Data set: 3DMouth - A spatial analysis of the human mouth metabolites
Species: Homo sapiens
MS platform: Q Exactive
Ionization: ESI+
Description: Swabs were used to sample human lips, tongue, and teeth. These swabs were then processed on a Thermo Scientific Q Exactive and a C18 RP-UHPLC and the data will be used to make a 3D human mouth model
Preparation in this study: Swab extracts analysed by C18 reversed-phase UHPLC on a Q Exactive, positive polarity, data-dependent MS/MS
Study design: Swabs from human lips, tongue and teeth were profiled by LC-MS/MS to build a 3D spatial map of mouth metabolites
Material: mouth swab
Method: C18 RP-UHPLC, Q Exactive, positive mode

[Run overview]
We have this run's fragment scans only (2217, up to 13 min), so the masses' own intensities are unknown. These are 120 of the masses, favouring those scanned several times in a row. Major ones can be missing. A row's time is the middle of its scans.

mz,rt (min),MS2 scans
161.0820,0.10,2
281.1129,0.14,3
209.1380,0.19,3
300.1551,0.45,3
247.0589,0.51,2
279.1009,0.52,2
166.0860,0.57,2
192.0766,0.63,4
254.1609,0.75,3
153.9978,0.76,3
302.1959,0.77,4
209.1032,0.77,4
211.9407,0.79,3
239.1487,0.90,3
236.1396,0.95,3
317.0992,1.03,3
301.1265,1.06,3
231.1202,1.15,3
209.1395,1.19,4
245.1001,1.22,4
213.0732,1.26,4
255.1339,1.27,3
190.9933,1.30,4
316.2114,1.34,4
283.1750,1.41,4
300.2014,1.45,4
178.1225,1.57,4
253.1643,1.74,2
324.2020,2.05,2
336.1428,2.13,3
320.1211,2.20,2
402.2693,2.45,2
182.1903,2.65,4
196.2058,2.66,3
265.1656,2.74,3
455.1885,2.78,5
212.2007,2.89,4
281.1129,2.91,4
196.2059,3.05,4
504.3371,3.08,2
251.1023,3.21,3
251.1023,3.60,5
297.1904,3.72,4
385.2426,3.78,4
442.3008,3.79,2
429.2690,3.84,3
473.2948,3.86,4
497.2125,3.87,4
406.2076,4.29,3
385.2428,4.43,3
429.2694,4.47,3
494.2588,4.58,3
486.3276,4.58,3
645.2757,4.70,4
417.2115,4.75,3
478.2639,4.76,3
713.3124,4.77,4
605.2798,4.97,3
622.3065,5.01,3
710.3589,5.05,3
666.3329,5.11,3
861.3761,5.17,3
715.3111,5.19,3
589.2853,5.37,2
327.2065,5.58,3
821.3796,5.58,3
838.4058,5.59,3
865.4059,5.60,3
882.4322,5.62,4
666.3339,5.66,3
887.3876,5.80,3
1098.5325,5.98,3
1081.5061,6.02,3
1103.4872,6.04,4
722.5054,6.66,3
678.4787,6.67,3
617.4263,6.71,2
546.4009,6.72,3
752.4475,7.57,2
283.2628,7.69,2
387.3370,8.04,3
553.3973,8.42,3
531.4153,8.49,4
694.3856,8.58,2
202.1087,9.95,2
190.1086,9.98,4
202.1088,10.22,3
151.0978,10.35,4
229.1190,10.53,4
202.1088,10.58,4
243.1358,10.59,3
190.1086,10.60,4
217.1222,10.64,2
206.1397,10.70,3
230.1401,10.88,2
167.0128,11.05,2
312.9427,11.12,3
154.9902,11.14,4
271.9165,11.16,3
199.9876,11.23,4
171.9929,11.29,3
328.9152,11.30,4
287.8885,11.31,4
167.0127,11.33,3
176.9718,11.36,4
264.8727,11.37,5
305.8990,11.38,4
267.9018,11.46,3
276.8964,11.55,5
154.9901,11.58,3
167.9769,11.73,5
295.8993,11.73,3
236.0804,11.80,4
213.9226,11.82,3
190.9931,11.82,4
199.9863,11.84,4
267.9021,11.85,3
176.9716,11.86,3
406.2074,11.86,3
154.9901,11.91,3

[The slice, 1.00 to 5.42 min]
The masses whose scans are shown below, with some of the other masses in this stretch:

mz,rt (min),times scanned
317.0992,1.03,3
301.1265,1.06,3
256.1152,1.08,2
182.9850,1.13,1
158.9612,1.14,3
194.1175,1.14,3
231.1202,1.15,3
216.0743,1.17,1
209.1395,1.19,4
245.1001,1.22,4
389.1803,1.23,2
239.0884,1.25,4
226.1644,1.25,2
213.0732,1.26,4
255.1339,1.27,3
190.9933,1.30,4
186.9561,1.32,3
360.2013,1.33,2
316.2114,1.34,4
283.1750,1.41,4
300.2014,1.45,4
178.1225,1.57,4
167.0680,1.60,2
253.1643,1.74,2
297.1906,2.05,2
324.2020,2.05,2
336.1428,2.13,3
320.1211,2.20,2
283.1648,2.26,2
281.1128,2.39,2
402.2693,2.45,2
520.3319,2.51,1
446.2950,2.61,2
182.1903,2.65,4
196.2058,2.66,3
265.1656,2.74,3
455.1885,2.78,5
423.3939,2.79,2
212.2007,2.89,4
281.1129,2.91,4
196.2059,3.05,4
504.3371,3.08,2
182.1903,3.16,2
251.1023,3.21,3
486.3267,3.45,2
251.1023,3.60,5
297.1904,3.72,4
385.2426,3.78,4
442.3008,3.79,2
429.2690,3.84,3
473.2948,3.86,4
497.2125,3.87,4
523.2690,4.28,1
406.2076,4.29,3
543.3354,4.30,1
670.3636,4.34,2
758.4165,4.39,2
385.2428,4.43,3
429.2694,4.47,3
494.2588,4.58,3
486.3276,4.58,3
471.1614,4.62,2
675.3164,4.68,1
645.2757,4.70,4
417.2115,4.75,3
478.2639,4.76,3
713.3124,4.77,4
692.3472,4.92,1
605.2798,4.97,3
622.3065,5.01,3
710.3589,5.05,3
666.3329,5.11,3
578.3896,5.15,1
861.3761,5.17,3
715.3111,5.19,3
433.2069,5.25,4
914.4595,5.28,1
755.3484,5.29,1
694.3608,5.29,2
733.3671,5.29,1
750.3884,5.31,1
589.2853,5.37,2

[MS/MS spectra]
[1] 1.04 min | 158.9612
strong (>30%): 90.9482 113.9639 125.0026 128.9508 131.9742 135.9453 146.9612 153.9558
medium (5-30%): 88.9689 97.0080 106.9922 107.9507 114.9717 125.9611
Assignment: Reads as inorganic or metal-containing ion. Estimated probability 0.80.

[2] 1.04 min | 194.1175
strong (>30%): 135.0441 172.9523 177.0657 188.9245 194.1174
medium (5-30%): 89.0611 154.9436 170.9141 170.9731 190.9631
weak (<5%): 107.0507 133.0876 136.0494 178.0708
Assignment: Composition C11H16NO2+; not identified further.

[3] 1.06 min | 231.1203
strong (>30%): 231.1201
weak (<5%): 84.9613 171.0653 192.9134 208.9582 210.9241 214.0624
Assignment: Best ion formula, uncertain: C9H20NaO5+. A better scan would help confirm this.

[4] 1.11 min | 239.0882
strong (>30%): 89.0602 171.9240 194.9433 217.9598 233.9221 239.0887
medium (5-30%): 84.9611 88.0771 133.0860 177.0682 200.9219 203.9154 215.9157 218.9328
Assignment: Composition C10H16NaO5+; not identified further. Another ion of the same compound would help confirm this. Much of the strong signal is not assigned to this ion.

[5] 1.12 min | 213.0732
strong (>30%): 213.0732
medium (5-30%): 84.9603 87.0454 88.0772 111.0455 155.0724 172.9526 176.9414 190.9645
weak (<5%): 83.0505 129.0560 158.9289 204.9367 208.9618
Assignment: Best ion formula, uncertain: C8H14NaO5+. A better scan would help confirm this.

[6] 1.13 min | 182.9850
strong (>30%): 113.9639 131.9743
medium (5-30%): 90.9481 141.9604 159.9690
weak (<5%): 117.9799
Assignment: Reads as inorganic or metal-containing ion. Estimated probability 0.80.

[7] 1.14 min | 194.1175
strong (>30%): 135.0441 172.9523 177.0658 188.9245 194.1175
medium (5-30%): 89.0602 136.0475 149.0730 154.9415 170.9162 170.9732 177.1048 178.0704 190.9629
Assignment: Composition C11H16NO2+; not identified further.

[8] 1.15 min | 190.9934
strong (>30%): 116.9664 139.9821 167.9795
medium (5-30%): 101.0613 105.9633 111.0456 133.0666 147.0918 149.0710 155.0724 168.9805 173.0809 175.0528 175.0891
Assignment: Reads as inorganic or metal-containing ion. Estimated probability 0.80.

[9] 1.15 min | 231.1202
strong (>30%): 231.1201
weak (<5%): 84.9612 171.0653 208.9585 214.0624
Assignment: Best ion formula, uncertain: C9H20NaO5+. A better scan would help confirm this.

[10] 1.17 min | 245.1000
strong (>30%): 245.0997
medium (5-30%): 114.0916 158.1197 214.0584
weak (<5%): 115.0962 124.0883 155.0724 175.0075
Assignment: Best ion formula, uncertain: C10H14N4NaO2+. A better scan would help confirm this. Estimated probability 0.77.

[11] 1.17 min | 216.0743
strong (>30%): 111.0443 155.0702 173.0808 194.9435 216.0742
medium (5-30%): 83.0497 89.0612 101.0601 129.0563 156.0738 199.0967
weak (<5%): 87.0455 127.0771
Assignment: Best ion formula, uncertain: C9H11N3NaO2+. Another ion of the same compound would help confirm this. Estimated probability 0.87.

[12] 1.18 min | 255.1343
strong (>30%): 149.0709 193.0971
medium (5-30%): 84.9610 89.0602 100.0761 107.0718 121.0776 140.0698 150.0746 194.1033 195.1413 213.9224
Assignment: [M+H]+ of C12H18N2O4; a weak lead is Cc1ccc(NC(=O)OCCOCCO)cc1N or something close to it. Estimated probability 0.51.
Possible structures for C12H18N2O4 [M+H]+ (probability): 39% Cc1ccc(NC(=O)OCCOCCO)cc1N; 21% Cc1ccc(N)cc1NC(=O)OCCOCCO; 15% Cc1c(N)cccc1NC(=O)OCCOCCO; 25% something else

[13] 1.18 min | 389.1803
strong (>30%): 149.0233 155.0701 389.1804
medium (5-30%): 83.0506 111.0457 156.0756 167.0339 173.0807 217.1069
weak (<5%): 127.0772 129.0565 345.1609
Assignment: [M+H]+ of C18H28O9; best candidate, uncertain: 1,4,7,14,17-pentaoxacyclotricosane-8,13,18,23-tetrone, O=C1CCCCC(=O)OCCOC(=O)CCCCC(=O)OCCOCCO1. Estimated probability 0.65.
Possible structures for C18H28O9 [M+H]+ (probability): 65% 1,4,7,14,17-pentaoxacyclotricosane-8,13,18,23-tetrone, O=C1CCCCC(=O)OCCOC(=O)CCCCC(=O)OCCOCCO1; 35% something else

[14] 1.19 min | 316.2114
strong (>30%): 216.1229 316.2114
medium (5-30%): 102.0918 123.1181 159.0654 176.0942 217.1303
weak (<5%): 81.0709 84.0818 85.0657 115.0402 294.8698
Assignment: [M+H]+ of C16H29NO5; best candidate, uncertain: COC(=O)CCC(=O)OCCN1C(C)(C)CC(O)CC1(C)C. Estimated probability 0.64.
Possible structures for C16H29NO5 [M+H]+ (probability): 64% COC(=O)CCC(=O)OCCN1C(C)(C)CC(O)CC1(C)C; 6% C=C(CC(=O)OC)OOCCN1C(C)(C)CC(O)CC1(C)C; 3% COC(=O)CCC(=O)OCCN1C(C)(C)CCC(O)C1(C)C; 27% something else

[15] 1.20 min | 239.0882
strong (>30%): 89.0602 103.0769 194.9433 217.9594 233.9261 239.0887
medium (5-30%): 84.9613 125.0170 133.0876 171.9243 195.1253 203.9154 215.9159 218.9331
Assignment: Best ion formula, uncertain: C10H16NaO5+. Another ion of the same compound would help confirm this. Much of the strong signal is not assigned to this ion.

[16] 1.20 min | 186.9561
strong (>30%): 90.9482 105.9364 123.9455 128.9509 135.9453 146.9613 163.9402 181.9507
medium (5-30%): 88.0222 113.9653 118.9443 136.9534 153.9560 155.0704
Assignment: Reads as inorganic or metal-containing ion. Estimated probability 0.80.

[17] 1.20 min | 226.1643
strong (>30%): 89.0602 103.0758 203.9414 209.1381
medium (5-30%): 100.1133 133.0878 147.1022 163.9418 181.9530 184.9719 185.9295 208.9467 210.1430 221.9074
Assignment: Likely COCCOCCOCCOCCO (C9H20O5, [M+NH4]+). Estimated probability 0.80.
Possible structures for C9H20O5 [M+NH4]+ (probability): 80% COCCOCCOCCOCCO; 20% something else

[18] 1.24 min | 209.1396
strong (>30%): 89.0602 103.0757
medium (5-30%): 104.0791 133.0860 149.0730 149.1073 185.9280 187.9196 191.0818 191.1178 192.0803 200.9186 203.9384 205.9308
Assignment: Likely COCCOCCOCCOCCO (C9H20O5, [M+H]+). Estimated probability 0.74.
Possible structures for C9H20O5 [M+H]+ (probability): 74% COCCOCCOCCOCCO; 26% something else

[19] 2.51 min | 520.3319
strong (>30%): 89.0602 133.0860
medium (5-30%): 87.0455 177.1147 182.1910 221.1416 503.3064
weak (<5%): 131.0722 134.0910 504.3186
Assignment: Composition C22H50NO12+; not identified further. Estimated probability 0.98.

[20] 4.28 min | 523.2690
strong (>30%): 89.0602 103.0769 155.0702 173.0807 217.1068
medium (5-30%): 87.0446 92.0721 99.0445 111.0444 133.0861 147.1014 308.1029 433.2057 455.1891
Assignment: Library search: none. Formula: undetermined. Low-mass fragments fit 103.0769 C5H11O2+, 92.0721 C3H10NO2+, 89.0602 C4H9O2+, 87.0446 C4H7O2+.

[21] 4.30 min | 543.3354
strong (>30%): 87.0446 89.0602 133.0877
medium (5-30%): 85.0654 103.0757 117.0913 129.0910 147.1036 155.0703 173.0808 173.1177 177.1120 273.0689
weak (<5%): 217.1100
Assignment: C25H51O12+; most likely C25H50O12 as [M+H]+. No structure assigned. Estimated probability 0.91.

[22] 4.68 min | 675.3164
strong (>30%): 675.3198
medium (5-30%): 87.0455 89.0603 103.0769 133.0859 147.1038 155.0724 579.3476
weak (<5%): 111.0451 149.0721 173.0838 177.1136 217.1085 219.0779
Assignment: C30H52NaO15+; most likely C30H52O15 as [M+Na]+. No structure assigned. Another ion of the same compound would help confirm this. Estimated probability 0.79.

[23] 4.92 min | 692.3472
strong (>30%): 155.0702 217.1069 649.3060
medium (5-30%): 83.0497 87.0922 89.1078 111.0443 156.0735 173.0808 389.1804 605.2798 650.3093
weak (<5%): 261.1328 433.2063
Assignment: Composition C32H54NO15+; not identified further. Another ion of the same compound would help confirm this. Estimated probability 0.94.

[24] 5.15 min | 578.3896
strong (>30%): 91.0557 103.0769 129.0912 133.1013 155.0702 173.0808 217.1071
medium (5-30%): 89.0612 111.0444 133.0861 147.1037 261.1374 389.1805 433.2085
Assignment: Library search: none. Formula: undetermined. Low-mass fragments fit 103.0769 C5H11O2+, 89.0612 C4H9O2+.

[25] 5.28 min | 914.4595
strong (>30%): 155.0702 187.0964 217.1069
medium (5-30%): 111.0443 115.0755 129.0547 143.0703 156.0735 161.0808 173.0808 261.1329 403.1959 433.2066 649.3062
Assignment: C41H72NO21+; most likely C41H68O21 as [M+NH4]+. No structure assigned. Estimated probability 0.90.

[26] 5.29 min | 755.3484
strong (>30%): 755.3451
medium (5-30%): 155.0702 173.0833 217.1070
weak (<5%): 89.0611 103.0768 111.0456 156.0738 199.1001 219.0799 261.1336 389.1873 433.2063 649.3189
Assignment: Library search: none. Formula: undetermined. Low-mass fragments fit 111.0456 C6H7O2+, 103.0768 C5H11O2+, 89.0611 C4H9O2+.

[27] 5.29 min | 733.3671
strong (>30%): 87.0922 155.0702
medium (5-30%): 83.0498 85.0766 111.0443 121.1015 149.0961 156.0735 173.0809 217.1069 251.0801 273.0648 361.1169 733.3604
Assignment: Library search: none. Formula: undetermined. Low-mass fragments fit 87.0922 C4H11N2+, 85.0766 C4H9N2+.

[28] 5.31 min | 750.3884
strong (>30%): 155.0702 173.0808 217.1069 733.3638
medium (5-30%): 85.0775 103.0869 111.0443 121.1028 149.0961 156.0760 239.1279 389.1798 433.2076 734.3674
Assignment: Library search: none. Formula candidates: C30H60N3O18+ 0.34; C48H52N3O5+ 0.08. Losses from the precursor: NH3 to 733.3638. Low-mass fragments fit 121.1028 C9H13+, 103.0869 C4H11N2O+, 85.0775 C4H9N2+.

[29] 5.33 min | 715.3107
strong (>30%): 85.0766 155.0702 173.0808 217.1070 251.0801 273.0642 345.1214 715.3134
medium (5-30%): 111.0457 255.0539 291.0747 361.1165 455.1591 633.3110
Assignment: C32H52NaO16+; most likely C32H52O16 as [M+Na]+. No structure assigned. Another ion of the same compound would help confirm this. Estimated probability 0.88.

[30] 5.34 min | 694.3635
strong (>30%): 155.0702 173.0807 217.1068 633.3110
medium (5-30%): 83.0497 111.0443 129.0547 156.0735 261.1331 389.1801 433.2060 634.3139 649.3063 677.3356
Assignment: Best ion formula, uncertain: C32H56NO15+. Estimated probability 0.53.

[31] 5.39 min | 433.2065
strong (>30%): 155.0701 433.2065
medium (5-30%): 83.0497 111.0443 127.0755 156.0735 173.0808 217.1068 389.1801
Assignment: [M+H]+ of C20H32O10; best candidate, uncertain: 1,4,7,14,17,20-hexaoxacyclohexacosane-8,13,21,26-tetrone, O=C1CCCCC(=O)OCCOCCOC(=O)CCCCC(=O)OCCOCCO1. Estimated probability 0.67. Likely class: Carboxylic acids and derivatives.
Possible structures for C20H32O10 [M+H]+ (probability): 67% 1,4,7,14,17,20-hexaoxacyclohexacosane-8,13,21,26-tetrone, O=C1CCCCC(=O)OCCOCCOC(=O)CCCCC(=O)OCCOCCO1; 33% something else

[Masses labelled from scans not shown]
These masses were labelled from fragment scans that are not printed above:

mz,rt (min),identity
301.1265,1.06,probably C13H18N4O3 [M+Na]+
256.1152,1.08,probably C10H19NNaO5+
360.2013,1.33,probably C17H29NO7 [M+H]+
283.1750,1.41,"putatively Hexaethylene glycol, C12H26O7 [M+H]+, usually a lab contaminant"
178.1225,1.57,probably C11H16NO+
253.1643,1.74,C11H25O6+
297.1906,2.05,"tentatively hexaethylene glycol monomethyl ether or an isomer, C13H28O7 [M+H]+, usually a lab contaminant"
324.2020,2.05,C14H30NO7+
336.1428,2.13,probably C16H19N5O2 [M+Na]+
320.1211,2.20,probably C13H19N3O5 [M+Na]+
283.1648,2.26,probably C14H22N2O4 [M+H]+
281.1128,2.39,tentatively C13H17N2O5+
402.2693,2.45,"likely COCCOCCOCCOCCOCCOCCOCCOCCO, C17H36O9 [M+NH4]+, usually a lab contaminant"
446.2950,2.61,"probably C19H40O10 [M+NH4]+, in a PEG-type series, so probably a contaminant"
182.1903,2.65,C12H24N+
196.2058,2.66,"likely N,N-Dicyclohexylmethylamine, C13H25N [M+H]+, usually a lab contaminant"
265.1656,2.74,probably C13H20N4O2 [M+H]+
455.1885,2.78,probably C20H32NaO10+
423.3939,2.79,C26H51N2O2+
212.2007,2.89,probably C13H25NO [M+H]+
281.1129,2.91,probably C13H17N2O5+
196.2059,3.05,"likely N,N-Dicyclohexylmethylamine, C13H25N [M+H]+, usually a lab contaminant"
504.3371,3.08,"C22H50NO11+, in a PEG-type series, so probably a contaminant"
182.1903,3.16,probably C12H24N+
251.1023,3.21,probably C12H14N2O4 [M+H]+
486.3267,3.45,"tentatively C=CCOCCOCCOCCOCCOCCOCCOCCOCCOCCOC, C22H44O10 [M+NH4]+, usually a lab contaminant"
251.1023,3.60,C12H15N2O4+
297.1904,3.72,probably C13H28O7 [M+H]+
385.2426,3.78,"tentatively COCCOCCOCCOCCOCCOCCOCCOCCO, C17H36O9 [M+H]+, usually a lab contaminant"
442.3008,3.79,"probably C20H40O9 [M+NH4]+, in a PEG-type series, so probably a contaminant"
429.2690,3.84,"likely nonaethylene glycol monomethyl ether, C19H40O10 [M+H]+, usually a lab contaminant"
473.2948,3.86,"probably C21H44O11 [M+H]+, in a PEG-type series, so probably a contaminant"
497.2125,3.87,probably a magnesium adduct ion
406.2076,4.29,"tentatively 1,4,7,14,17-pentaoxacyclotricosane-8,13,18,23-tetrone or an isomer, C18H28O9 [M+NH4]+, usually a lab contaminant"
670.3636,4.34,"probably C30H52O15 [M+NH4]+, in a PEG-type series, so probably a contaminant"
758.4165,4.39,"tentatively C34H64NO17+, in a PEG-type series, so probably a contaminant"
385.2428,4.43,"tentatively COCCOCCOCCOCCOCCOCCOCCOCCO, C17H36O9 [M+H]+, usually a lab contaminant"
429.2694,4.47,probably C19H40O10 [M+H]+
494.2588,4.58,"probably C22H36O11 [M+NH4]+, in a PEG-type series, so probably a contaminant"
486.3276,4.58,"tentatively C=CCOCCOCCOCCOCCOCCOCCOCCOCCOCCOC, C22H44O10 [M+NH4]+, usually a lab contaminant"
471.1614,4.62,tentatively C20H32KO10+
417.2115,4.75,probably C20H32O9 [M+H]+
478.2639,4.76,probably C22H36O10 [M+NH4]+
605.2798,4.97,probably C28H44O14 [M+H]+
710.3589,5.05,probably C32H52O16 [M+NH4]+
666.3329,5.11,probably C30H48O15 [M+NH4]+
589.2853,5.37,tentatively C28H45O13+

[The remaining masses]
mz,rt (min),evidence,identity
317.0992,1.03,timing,probably [M+K]+ of the molecule that gives 301.1265 (C13H18N4O3)
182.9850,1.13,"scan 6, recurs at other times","probably an inorganic or metal-containing ion (perhaps background, or a peak's tail)"
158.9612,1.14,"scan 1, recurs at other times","probably an inorganic or metal-containing ion (perhaps background, or a peak's tail)"
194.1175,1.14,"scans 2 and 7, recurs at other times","probably C11H16NO2+ (perhaps background, or a peak's tail)"
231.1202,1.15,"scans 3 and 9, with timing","probably [M+Na]+ of the molecule that gives 209.1395 (likely COCCOCCOCCOCCO), usually a lab contaminant"
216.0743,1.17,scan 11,tentatively C9H11N3NaO2+
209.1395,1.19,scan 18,"likely COCCOCCOCCOCCO, C9H20O5 [M+H]+, usually a lab contaminant"
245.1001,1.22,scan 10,tentatively C10H14N4NaO2+
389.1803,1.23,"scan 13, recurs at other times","tentatively 1,4,7,14,17-pentaoxacyclotricosane-8,13,18,23-tetrone, C18H28O9 [M+H]+, usually a lab contaminant (perhaps background, or a peak's tail)"
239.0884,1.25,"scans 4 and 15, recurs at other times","probably C10H16NaO5+ (the spectrum may be mixed) (perhaps background, or a peak's tail)"
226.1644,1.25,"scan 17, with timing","probably [M+NH4]+ of the molecule that gives 209.1395 (likely COCCOCCOCCOCCO), usually a lab contaminant"
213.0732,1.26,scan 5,tentatively C8H14NaO5+
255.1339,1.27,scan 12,"tentatively Cc1ccc(NC(=O)OCCOCCO)cc1N or an isomer, C12H18N2O4 [M+H]+"
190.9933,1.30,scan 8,probably an inorganic or metal-containing ion
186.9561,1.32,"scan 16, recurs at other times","probably an inorganic or metal-containing ion (perhaps background, or a peak's tail)"
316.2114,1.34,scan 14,"tentatively COC(=O)CCC(=O)OCCN1C(C)(C)CC(O)CC1(C)C, C16H29NO5 [M+H]+, usually a lab contaminant"
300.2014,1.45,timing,"probably [M+NH4]+ of the molecule that gives 283.1750 (putatively Hexaethylene glycol), usually a lab contaminant"
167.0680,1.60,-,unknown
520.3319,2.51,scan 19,C22H50NO12+
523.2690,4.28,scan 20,unknown
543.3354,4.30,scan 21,probably C25H50O12 [M+H]+
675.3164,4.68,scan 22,probably C30H52O15 [M+Na]+
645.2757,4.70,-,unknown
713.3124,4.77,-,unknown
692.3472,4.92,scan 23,probably C32H54NO15+
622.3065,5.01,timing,probably [M+NH4]+ of the molecule that gives 605.2798 (C28H44O14)
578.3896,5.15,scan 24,unknown
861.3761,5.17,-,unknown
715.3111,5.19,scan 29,probably C32H52O16 [M+Na]+
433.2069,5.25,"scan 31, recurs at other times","tentatively 1,4,7,14,17,20-hexaoxacyclohexacosane-8,13,21,26-tetrone, C20H32O10 [M+H]+, usually a lab contaminant (perhaps background, or a peak's tail)"
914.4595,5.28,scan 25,probably C41H68O21 [M+NH4]+
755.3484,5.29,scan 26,unknown
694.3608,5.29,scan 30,tentatively C32H56NO15+
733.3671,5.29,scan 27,unknown
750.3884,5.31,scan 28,unknown

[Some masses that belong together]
- At 1.06 min, 2 masses probably come from one molecule, C13H18N4O3: 301.1265 [M+Na]+ and 317.0992 [M+K]+.
- At 1.19 min, 3 masses probably come from one molecule, likely COCCOCCOCCOCCO (C9H20O5), usually a lab contaminant: 209.1395 [M+H]+, 231.1202 [M+Na]+ and 226.1644 [M+NH4]+.
- At 1.41 min, 2 masses probably come from one molecule, putatively Hexaethylene glycol (C12H26O7), usually a lab contaminant: 283.1750 [M+H]+ and 300.2014 [M+NH4]+.
- At 4.97 min, 2 masses probably come from one molecule, C28H44O14: 605.2798 [M+H]+ and 622.3065 [M+NH4]+.